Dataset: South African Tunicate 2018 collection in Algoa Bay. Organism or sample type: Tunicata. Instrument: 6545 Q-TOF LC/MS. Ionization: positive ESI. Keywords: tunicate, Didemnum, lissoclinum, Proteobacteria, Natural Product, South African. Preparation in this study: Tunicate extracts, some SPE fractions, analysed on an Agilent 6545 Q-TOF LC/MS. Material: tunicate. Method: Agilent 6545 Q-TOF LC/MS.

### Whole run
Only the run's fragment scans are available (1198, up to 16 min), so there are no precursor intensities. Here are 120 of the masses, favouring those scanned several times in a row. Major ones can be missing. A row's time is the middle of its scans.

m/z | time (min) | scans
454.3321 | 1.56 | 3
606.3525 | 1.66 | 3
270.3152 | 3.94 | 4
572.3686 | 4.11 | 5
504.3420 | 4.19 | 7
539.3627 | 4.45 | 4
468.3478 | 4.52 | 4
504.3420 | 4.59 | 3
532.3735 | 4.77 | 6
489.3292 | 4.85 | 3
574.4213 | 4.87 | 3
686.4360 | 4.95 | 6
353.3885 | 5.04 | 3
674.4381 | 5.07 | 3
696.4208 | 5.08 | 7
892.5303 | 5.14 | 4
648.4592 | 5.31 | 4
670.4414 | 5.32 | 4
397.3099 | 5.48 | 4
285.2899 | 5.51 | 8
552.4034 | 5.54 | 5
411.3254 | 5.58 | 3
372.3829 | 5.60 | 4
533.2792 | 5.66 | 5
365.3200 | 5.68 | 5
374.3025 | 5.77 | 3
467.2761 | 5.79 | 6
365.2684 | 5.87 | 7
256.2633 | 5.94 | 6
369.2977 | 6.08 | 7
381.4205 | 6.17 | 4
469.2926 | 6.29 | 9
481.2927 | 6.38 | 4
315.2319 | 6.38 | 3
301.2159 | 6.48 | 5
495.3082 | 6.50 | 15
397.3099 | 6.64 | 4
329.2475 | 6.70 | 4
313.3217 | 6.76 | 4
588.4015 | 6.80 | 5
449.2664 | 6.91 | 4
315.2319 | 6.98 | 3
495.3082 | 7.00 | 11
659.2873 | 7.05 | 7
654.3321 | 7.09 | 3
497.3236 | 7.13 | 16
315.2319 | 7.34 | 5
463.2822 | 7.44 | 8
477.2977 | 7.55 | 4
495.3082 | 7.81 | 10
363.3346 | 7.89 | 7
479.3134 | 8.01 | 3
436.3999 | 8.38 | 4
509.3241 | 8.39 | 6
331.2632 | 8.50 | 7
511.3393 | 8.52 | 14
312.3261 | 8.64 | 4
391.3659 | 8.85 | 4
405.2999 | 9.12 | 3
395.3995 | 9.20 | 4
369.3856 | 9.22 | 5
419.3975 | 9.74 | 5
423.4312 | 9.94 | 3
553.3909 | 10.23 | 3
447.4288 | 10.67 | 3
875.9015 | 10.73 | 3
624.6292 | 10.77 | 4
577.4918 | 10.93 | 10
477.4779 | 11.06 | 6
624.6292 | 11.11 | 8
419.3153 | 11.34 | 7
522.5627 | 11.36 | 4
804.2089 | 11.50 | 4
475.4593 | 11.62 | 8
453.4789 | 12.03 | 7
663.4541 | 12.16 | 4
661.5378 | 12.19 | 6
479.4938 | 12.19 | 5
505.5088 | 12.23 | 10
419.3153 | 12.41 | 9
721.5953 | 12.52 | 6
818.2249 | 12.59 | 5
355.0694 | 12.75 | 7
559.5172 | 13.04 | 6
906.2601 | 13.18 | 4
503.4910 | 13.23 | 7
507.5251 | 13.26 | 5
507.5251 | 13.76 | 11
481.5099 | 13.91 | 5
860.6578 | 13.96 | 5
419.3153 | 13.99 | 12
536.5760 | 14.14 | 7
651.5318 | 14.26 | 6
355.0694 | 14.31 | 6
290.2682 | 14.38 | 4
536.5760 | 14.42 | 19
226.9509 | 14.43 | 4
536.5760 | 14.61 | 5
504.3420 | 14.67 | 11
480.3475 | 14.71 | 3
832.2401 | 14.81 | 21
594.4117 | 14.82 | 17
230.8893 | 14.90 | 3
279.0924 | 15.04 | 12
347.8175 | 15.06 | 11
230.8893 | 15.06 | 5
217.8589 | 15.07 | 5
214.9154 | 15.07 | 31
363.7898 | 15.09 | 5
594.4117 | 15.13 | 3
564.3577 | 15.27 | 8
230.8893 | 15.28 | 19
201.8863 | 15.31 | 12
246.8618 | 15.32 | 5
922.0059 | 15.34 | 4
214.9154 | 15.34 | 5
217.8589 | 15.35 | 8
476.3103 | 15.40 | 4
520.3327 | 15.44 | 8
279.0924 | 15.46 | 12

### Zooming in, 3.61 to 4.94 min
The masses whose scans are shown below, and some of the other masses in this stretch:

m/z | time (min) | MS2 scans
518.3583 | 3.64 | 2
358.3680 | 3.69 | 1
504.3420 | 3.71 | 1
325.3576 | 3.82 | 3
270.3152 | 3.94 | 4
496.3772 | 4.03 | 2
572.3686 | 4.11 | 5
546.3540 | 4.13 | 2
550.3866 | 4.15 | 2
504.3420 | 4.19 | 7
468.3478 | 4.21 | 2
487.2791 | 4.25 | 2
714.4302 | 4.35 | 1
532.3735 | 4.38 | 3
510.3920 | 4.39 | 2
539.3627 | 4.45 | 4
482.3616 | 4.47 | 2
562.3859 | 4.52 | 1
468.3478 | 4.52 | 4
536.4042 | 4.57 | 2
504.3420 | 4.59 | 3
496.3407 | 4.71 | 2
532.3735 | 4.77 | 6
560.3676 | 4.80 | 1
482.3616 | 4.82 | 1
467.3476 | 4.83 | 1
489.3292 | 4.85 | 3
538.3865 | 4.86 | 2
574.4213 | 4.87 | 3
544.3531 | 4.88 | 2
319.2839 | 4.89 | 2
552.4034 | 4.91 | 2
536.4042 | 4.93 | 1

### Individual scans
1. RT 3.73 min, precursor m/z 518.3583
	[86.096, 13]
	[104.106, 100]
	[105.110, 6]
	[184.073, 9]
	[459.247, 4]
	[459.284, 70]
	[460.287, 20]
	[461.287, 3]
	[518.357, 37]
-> Likely the lipid LPC O-17:0 (C25H54NO6P, [M+Na]+). Estimated probability 0.73.
Assigned peaks:
  518.357 C25H54NNaO6P+ (precursor)
  459.284 C22H45NaO6P+
  104.106 C5H14NO+
  86.096 C5H12N+

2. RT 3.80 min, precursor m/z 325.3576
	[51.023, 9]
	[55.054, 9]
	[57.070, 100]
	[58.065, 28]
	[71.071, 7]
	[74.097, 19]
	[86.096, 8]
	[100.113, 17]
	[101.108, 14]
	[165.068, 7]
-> Tentative composition C21H45N2+. Estimated probability 0.75.
Ranked candidates for C21H44N2 [M+H]+:
  N-Oleyl-1,3-propanediamine, CCCCCCCCC=CCCCCCCCCNCCCN 0.14
  1-hexadecyl-4-methylpiperazine, CCCCCCCCCCCCCCCCN1CCN(C)CC1 0.05
  something else 0.81
Assigned peaks:
  101.108 C5H13N2+
  100.113 C6H14N+
  86.096 C5H12N+
  74.097 C4H12N+
  58.065 C3H8N+
  57.070 C4H9+
  55.054 C4H7+
  51.023 C4H3+

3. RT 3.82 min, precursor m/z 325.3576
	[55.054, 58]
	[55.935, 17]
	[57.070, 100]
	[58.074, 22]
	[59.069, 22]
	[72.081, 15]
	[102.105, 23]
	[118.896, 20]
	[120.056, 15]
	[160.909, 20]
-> Ion formula C21H45N2+; adduct and structure open. A better scan would help confirm this.

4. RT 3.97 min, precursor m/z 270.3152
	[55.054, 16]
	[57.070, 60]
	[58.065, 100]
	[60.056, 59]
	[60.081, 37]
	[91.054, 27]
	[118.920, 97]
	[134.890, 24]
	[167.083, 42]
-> Tentative composition C18H40N+.

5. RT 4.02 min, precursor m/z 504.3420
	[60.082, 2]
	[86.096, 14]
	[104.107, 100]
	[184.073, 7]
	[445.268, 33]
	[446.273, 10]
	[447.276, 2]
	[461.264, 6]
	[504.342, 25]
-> Tentatively the lipid LPC O-16:0 (C24H52NO6P, [M+Na]+). Estimated probability 0.63.
Assigned peaks:
  504.342 C24H52NNaO6P+ (precursor)
  445.268 C21H43NaO6P+
  104.107 C5H14NO+
  86.096 C5H12N+

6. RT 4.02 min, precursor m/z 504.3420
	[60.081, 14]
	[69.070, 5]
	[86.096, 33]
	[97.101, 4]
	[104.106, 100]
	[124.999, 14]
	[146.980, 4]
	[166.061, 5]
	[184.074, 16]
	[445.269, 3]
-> Tentatively the lipid LPC O-16:0 (C24H52NO6P, [M+Na]+). A better scan would help confirm this. Estimated probability 0.60.
Assigned peaks:
  104.106 C5H14NO+
  86.096 C5H12N+
  69.070 C5H9+
  60.081 C3H10N+

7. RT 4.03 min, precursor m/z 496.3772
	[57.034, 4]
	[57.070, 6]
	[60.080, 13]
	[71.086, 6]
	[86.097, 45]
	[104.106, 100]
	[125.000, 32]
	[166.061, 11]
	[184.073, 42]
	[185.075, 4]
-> Tentatively the lipid LPC O-17:0 (C25H54NO6P, [M+H]+). Estimated probability 0.65.
Assigned peaks:
  184.073 C5H15NO4P+
  166.061 C9H10O3+•
  125.000 C2H6O4P+
  104.106 C5H14NO+
  86.097 C5H12N+
  71.086 C5H11+
  60.080 C3H10N+
  57.070 C4H9+

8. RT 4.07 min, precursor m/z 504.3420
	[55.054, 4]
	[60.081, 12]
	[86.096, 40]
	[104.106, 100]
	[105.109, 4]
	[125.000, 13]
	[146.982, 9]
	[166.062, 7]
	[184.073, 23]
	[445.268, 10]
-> Tentatively the lipid LPC O-16:0 (C24H52NO6P, [M+Na]+). A better scan would help confirm this. Estimated probability 0.59.
Assigned peaks:
  445.268 C21H43NaO6P+
  146.982 C2H5NaO4P+
  104.106 C5H14NO+
  86.096 C5H12N+
  60.081 C3H10N+

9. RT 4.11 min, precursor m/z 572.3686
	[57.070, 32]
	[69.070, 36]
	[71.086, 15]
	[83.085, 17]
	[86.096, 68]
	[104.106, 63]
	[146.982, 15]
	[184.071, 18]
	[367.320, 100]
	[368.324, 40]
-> Likely the lipid LPC 20:1 (C28H56NO7P, [M+Na]+). Estimated probability 0.75.
Assigned peaks:
  367.320 C23H43O3+
  146.982 C2H5NaO4P+
  104.106 C5H14NO+
  86.096 C5H12N+
  83.085 C6H11+
  71.086 C5H11+
  69.070 C5H9+
  57.070 C4H9+

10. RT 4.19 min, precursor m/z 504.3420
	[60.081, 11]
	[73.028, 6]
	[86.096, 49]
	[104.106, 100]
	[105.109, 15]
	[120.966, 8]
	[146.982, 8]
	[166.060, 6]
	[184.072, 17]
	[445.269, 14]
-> Likely the lipid LPC O-16:0 (C24H52NO6P, [M+Na]+). Estimated probability 0.70.
Assigned peaks:
  445.269 C21H43NaO6P+
  146.982 C2H5NaO4P+
  104.106 C5H14NO+
  86.096 C5H12N+
  73.028 C3H5O2+
  60.081 C3H10N+

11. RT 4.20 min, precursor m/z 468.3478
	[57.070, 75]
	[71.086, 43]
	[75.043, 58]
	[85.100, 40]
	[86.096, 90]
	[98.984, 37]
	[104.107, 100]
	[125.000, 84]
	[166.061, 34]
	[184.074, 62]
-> Tentative composition C23H51NO6P+. A better scan would help confirm this. Estimated probability 0.69.
Assigned peaks:
  166.061 C5H13NO3P+
  125.000 C2H6O4P+
  104.107 C5H14NO+
  98.984 H4O4P+
  86.096 C5H12N+
  85.100 C6H13+
  75.043 C3H7O2+
  71.086 C5H11+
  57.070 C4H9+

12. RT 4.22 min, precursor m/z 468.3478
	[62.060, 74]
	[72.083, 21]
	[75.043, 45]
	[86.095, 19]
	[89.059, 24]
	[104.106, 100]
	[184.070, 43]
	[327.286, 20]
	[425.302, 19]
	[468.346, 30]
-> Tentative composition C23H51NO6P+. A better scan would help confirm this. Estimated probability 0.78.
Assigned peaks:
  468.346 C23H51NO6P+ (precursor)
  425.302 C21H46O6P+
  104.106 C5H14NO+
  86.095 C5H12N+
  75.043 C3H7O2+
  62.060 C2H8NO+

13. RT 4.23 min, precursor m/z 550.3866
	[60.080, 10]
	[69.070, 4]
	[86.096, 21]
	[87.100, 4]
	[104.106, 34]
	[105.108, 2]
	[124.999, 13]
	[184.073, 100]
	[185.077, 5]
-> Comes out with scan 9, and together they fit one molecule, C28H56NO7P, as [M+Na]+ there and [M+H]+ here. Level 3: LPC 20:1 | C28H56NO7P | [M+H]+.
Assigned peaks:
  184.073 C5H15NO4P+
  124.999 C2H6O4P+
  104.106 C5H14NO+
  86.096 C5H12N+
  60.080 C3H10N+

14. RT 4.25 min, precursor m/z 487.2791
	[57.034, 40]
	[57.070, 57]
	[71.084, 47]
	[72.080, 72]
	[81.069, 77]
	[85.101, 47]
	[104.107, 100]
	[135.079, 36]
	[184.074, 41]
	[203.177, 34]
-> By mass alone: 104.107 C5H14NO+, 85.101 C6H13+, 81.069 C6H9+, 72.080 C4H10N+, 71.084 C5H11+, 57.070 C4H9+, 57.034 C3H5O+. Often a marker: 104.107 (choline); isomers are possible.

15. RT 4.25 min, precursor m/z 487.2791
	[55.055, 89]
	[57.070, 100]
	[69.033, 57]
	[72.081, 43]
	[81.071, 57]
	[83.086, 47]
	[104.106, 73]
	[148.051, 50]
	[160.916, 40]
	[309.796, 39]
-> By mass alone: 104.106 C5H14NO+, 83.086 C6H11+, 72.081 C4H10N+, 57.070 C4H9+. Often a marker: 104.106 (choline); isomers are possible.

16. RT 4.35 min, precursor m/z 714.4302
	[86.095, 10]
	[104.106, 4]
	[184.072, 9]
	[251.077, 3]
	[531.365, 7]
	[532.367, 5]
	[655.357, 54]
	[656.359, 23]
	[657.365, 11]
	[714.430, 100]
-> Tentative composition C35H66NNaO10P+.
Assigned peaks:
  714.430 C35H66NNaO10P+ (precursor)
  655.357 C32H57NaO10P+
  104.106 C5H14NO+
  86.095 C5H12N+

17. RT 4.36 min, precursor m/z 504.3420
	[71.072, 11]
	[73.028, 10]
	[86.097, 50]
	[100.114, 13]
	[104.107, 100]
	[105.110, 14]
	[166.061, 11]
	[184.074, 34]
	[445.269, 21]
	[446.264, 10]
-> Tentatively the lipid LPC O-16:0 (C24H52NO6P, [M+Na]+). A better scan would help confirm this. Estimated probability 0.65.
Assigned peaks:
  446.264 C20H42NNaO6P+
  445.269 C21H43NaO6P+
  104.107 C5H14NO+
  86.097 C5H12N+
  73.028 C3H5O2+

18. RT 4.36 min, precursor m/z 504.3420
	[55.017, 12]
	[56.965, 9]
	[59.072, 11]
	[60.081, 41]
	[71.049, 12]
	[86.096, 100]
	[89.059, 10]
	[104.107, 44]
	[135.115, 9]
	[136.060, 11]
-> Tentatively the lipid LPC O-16:0 (C24H52NO6P, [M+Na]+). A better scan would help confirm this. Estimated probability 0.63.
Assigned peaks:
  135.115 C10H15+
  104.107 C5H14NO+
  86.096 C5H12N+
  71.049 C4H7O+
  60.081 C3H10N+
  55.017 C3H3O+

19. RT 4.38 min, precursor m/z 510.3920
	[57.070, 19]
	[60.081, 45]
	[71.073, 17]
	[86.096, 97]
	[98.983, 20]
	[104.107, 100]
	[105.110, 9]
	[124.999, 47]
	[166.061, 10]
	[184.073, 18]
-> C26H57NO6P+; most likely C26H56NO6P as [M+H]+. No structure assigned. Estimated probability 0.88. Class: Glycerophospholipids.
Assigned peaks:
  184.073 C5H15NO4P+
  166.061 C5H13NO3P+
  124.999 C2H6O4P+
  104.107 C5H14NO+
  86.096 C5H12N+
  60.081 C3H10N+
  57.070 C4H9+

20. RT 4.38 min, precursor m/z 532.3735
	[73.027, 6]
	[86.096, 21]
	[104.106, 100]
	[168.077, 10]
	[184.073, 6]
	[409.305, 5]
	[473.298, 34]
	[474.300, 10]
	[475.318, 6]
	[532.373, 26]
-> Appears at about the same time as scan 19, and the two masses fit one molecule, C26H56NO6P, as [M+H]+ there and [M+Na]+ here. C26H56NO6P, [M+Na]+: LPC O-18:0 or an isomer (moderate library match). The spectrum gives chain length, not branching or attachment site. (ether lysophosphatidylcholine).
Assigned peaks:
  532.373 C26H56NNaO6P+ (precursor)
  473.298 C23H47NaO6P+
  104.106 C5H14NO+
  86.096 C5H12N+

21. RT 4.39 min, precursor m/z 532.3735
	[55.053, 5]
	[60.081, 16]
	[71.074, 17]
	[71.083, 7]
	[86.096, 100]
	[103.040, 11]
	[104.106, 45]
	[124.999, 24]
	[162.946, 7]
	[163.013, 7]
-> Appears at about the same time as scan 19, and together they fit one molecule, C26H56NO6P, as [M+H]+ there and [M+Na]+ here. Likely the lipid LPC O-18:0 (C26H56NO6P, [M+Na]+). Estimated probability 0.71.
Assigned peaks:
  163.013 C3H9NaO4P+
  104.106 C5H14NO+
  86.096 C5H12N+
  60.081 C3H10N+
  55.053 C4H7+

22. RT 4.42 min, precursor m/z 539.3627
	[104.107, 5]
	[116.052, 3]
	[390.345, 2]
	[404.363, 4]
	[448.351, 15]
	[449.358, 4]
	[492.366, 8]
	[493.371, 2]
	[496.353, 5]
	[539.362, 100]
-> Losses from the precursor: HNCO to 496.353. By mass alone: 104.107 C5H14NO+. Often a marker: 104.107 (choline); isomers are possible.

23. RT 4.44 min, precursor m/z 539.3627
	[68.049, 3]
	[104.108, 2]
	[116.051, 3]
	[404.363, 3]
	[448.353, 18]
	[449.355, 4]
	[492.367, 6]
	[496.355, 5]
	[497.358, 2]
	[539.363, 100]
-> Losses from the precursor: HNCO to 496.355. By mass alone: 68.049 C4H6N+.

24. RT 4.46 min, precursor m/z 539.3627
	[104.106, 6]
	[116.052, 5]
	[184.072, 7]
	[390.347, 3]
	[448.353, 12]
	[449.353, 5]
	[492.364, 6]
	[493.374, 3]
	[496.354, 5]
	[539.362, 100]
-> Formula candidates: C28H51N4O4S+, score 0.09. Losses from the precursor: HNCO to 496.354. By mass alone: 104.106 C5H14NO+. Often a marker: 104.106 (choline); isomers are possible.

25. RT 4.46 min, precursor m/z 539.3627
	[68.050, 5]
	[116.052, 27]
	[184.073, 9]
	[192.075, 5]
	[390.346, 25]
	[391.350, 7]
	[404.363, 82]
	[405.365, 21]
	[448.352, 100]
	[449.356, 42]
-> Formula candidates: C28H51N4O4S+, score 0.10.

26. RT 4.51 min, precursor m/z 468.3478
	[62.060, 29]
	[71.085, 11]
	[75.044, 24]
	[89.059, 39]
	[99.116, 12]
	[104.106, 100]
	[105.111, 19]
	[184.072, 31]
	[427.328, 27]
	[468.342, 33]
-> Ion formula C23H51NO6P+; adduct and structure open. Estimated probability 0.95. Class: Glycerophospholipids. A better scan would help confirm this.
Assigned peaks:
  468.342 C23H51NO6P+ (precursor)
  184.072 C5H15NO4P+
  104.106 C5H14NO+
  99.116 C7H15+
  75.044 C3H7O2+
  71.085 C5H11+
  62.060 C2H8NO+

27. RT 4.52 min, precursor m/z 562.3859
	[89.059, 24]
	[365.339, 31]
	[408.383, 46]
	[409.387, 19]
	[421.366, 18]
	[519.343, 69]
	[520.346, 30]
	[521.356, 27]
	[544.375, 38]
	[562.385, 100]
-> Tentative composition C29H57NO7P+. Estimated probability 0.57.
Assigned peaks:
  562.385 C29H57NO7P+ (precursor)
  544.375 C29H55NO6P+
  521.356 C27H54O7P+
  519.343 C27H52O7P+
  421.366 C27H49O3+
  408.383 C26H50NO2+
  365.339 C24H45O2+

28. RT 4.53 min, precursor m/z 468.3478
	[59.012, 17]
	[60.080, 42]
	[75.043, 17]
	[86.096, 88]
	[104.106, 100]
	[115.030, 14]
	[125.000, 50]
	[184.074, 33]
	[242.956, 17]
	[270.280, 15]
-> Likely the lipid LPC O-15:0 (C23H50NO6P, [M+H]+). A better scan would help confirm this. Estimated probability 0.74.
Assigned peaks:
  104.106 C5H14NO+
  86.096 C5H12N+
  75.043 C3H7O2+
  60.080 C3H10N+
  59.012 C2H3O2+

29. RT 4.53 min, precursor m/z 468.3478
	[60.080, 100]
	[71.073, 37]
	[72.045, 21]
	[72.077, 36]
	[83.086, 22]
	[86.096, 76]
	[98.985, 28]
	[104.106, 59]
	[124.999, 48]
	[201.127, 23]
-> Likely the lipid LPC O-15:0 (C23H50NO6P, [M+H]+). Estimated probability 0.75.
Assigned peaks:
  201.127 C14H17O+
  124.999 C2H6O4P+
  104.106 C5H14NO+
  86.096 C5H12N+
  72.045 C3H6NO+
  60.080 C3H10N+

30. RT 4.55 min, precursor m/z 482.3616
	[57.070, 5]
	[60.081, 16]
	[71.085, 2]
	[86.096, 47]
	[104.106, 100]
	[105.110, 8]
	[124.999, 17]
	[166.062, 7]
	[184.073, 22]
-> C24H53NO6P+; most likely C24H52NO6P as [M+H]+. No structure assigned. Estimated probability 0.95. Class: Glycerophospholipids.
Assigned peaks:
  184.073 C5H15NO4P+
  166.062 C5H13NO3P+
  124.999 C2H6O4P+
  104.106 C5H14NO+
  86.096 C5H12N+
  60.081 C3H10N+
  57.070 C4H9+

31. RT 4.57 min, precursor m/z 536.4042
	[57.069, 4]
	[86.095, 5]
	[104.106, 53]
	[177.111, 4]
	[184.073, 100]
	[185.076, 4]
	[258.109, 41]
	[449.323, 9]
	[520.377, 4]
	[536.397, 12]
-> C28H59NO6P+; most likely C28H58NO6P as [M+H]+. No structure assigned. Estimated probability 0.88.
Ranked candidates for C28H58NO6P [M+H]+:
  CC(=CCOCC(O)COP(=O)([O-])OCC[N+](C)(C)C)CCCC(C)CCCC(C)CCCC(C)C (in silico) 0.17
  something else 0.83
Assigned peaks:
  258.109 C8H21NO6P+
  184.073 C5H15NO4P+
  104.106 C5H14NO+
  86.095 C5H12N+

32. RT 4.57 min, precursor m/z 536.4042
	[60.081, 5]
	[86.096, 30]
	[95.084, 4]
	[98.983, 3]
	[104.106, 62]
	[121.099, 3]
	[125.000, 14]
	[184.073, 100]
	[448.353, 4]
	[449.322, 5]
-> C28H59NO6P+; most likely C28H58NO6P as [M+H]+. No structure assigned. Estimated probability 0.85. Class: Glycerophospholipids.
Ranked candidates for C28H58NO6P [M+H]+:
  CCCCCCCCCCCCCCCCCCOCC(CP(=O)([O-])OCC[N+](C)(C)C)OC(C)=O 0.06
  CCCCCCCCCCCCC=CCCCCCOCC(COP(=O)([O-])OCC[N+](C)(C)C)OC 0.05
  something else 0.89
Assigned peaks:
  448.353 C24H51NO4P+
  184.073 C5H15NO4P+
  125.000 C2H6O4P+
  104.106 C5H14NO+
  86.096 C5H12N+
  60.081 C3H10N+

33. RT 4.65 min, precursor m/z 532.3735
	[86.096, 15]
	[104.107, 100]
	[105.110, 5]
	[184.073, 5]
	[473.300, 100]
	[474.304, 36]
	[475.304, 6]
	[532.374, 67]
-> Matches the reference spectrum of LPC O-18:0: C26H56NO6P, ion [M+Na]+. Compound class: ether lysophosphatidylcholine.
Assigned peaks:
  532.374 C26H56NNaO6P+ (precursor)
  473.300 C23H47NaO6P+
  104.107 C5H14NO+
  86.096 C5H12N+

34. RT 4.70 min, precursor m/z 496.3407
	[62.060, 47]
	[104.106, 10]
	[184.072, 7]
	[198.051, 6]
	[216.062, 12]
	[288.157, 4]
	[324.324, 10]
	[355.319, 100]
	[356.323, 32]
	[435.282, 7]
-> Ion formula C24H51NO7P+; adduct and structure open. Estimated probability 1.00. Class: Glycerophospholipids.
Assigned peaks:
  355.319 C22H43O3+
  324.324 C21H42NO+
  288.157 C10H27NO6P+
  216.062 C5H15NO6P+
  198.051 C5H13NO5P+
  184.072 C5H15NO4P+
  104.106 C5H14NO+
  62.060 C2H8NO+

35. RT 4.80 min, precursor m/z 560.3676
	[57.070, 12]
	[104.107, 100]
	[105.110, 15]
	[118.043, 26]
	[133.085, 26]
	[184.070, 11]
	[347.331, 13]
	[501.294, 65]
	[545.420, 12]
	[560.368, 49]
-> Ion formula C27H56NNaO7P+; adduct and structure open. Estimated probability 0.95. Class: Glycerophospholipids.
Assigned peaks:
  560.368 C27H56NNaO7P+ (precursor)
  501.294 C24H47NaO7P+
  347.331 C24H43O+
  104.107 C5H14NO+
  57.070 C4H9+

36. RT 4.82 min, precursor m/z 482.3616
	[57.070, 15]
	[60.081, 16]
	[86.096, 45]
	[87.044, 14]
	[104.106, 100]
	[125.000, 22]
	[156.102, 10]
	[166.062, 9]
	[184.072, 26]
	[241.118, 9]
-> C24H52NO6P, [M+H]+: LPC O-16:0 or an isomer (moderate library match). Branching and the place of the chain on the backbone are not determined. (ether lysophosphatidylcholine).
Assigned peaks:
  184.072 C5H15NO4P+
  125.000 C2H6O4P+
  104.106 C5H14NO+
  86.096 C5H12N+
  60.081 C3H10N+
  57.070 C4H9+

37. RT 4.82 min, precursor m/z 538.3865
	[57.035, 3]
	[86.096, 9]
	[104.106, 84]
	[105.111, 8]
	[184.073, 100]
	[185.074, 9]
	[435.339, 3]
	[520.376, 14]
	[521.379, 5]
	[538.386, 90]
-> lysophosphatidylcholine; LPC 19:0; C27H56NO7P; [M+H]+.
Assigned peaks:
  538.386 C27H57NO7P+ (precursor)
  520.376 C27H55NO6P+
  184.073 C5H15NO4P+
  104.106 C5H14NO+
  86.096 C5H12N+

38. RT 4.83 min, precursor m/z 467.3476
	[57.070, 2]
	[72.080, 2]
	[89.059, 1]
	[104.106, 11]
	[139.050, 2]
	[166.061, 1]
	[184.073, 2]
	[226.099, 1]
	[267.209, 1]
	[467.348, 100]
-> Tentative composition C26H47N2O5+. This spectrum alone may not be enough to confirm it. Estimated probability 0.60.
Assigned peaks:
  467.348 C26H47N2O5+ (precursor)
  139.050 C6H7N2O2+
  104.106 C5H14NO+
  72.080 C4H10N+
  57.070 C4H9+

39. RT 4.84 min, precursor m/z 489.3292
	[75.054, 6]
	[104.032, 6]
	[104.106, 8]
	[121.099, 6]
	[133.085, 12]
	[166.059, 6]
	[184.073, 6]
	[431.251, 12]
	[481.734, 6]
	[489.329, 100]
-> By mass alone: 104.106 C5H14NO+, 75.054 C2H7N2O+. Often a marker: 104.106 (choline); isomers are possible.

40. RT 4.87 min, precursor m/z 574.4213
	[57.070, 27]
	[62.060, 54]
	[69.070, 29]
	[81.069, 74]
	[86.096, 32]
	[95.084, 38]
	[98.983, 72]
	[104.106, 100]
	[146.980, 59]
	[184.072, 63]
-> By mass alone: 104.106 C5H14NO+, 86.096 C5H12N+, 81.069 C6H9+, 69.070 C5H9+, 62.060 C2H8NO+, 57.070 C4H9+. Often a marker: 104.106 (choline); isomers are possible.

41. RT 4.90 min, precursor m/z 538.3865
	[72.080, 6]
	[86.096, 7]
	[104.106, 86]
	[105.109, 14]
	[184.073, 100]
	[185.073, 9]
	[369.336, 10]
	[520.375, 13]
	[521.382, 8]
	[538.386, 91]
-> Fragments are those of a lysophosphatidylcholine. Mass fits LPC 19:0, C27H56NO7P, as [M+H]+.
Assigned peaks:
  538.386 C27H57NO7P+ (precursor)
  520.375 C27H55NO6P+
  369.336 C23H45O3+
  184.073 C5H15NO4P+
  104.106 C5H14NO+
  86.096 C5H12N+
  72.080 C4H10N+

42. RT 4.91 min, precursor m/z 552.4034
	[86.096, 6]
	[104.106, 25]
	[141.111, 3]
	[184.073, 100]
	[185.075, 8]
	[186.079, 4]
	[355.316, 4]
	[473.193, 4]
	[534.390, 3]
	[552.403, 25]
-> Lipid: LPC 20:0 (C28H58NO7P, [M+H]+).
Assigned peaks:
  552.403 C28H59NO7P+ (precursor)
  184.073 C5H15NO4P+
  104.106 C5H14NO+
  86.096 C5H12N+

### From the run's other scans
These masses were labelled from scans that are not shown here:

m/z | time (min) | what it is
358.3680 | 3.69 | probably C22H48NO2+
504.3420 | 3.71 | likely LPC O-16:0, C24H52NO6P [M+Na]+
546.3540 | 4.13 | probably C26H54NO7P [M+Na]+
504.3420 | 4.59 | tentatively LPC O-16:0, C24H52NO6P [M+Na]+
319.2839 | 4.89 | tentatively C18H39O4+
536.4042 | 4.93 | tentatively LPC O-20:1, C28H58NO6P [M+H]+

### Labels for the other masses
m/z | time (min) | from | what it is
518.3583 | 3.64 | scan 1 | likely LPC O-17:0, C25H54NO6P [M+Na]+
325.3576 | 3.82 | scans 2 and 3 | tentatively C21H45N2+
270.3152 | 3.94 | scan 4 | tentatively C18H40N+
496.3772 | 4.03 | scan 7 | tentatively LPC O-17:0, C25H54NO6P [M+H]+
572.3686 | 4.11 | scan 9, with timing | probably [M+Na]+ of the molecule that gives 550.3866 (LPC 20:1)
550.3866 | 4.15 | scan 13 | LPC 20:1, C28H56NO7P [M+H]+
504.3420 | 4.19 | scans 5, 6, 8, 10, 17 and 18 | likely LPC O-16:0, C24H52NO6P [M+Na]+
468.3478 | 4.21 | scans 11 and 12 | tentatively C23H51NO6P+
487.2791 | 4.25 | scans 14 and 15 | no label
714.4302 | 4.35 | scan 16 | tentatively C35H66NNaO10P+
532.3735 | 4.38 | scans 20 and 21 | likely LPC O-18:0, C26H56NO6P [M+Na]+
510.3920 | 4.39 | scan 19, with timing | probably [M+H]+ of the molecule that gives 532.3735 (likely LPC O-18:0)
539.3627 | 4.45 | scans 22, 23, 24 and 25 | no label
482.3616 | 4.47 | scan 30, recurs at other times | probably C24H52NO6P [M+H]+ (perhaps background, or a peak's tail)
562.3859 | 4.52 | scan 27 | tentatively C29H57NO7P+
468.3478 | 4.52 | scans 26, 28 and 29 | likely LPC O-15:0, C23H50NO6P [M+H]+
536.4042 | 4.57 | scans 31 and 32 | probably C28H58NO6P [M+H]+
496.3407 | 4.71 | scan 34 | C24H51NO7P+
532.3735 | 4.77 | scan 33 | putatively LPC O-18:0, C26H56NO6P [M+Na]+
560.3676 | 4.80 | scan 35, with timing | probably [M+Na]+ of the molecule that gives 538.3865 (LPC 19:0)
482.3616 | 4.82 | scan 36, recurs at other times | tentatively LPC O-16:0 or an isomer, C24H52NO6P [M+H]+ (perhaps background, or a peak's tail)
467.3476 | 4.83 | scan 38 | tentatively C26H47N2O5+
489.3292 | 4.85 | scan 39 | no label
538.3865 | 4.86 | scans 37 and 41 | LPC 19:0, C27H56NO7P [M+H]+
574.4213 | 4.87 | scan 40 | no label
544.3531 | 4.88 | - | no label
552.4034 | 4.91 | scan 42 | LPC 20:0, C28H58NO7P [M+H]+

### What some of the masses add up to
- At 4.15 min, 2 masses probably come from one molecule, LPC 20:1 (C28H56NO7P): 550.3866 [M+H]+ and 572.3686 [M+Na]+.
- At 4.38 min, 2 masses probably come from one molecule, likely LPC O-18:0 (C26H56NO6P): 532.3735 [M+Na]+ and 510.3920 [M+H]+.
- At 4.86 min, 2 masses probably come from one molecule, LPC 19:0 (C27H56NO7P): 538.3865 [M+H]+ and 560.3676 [M+Na]+.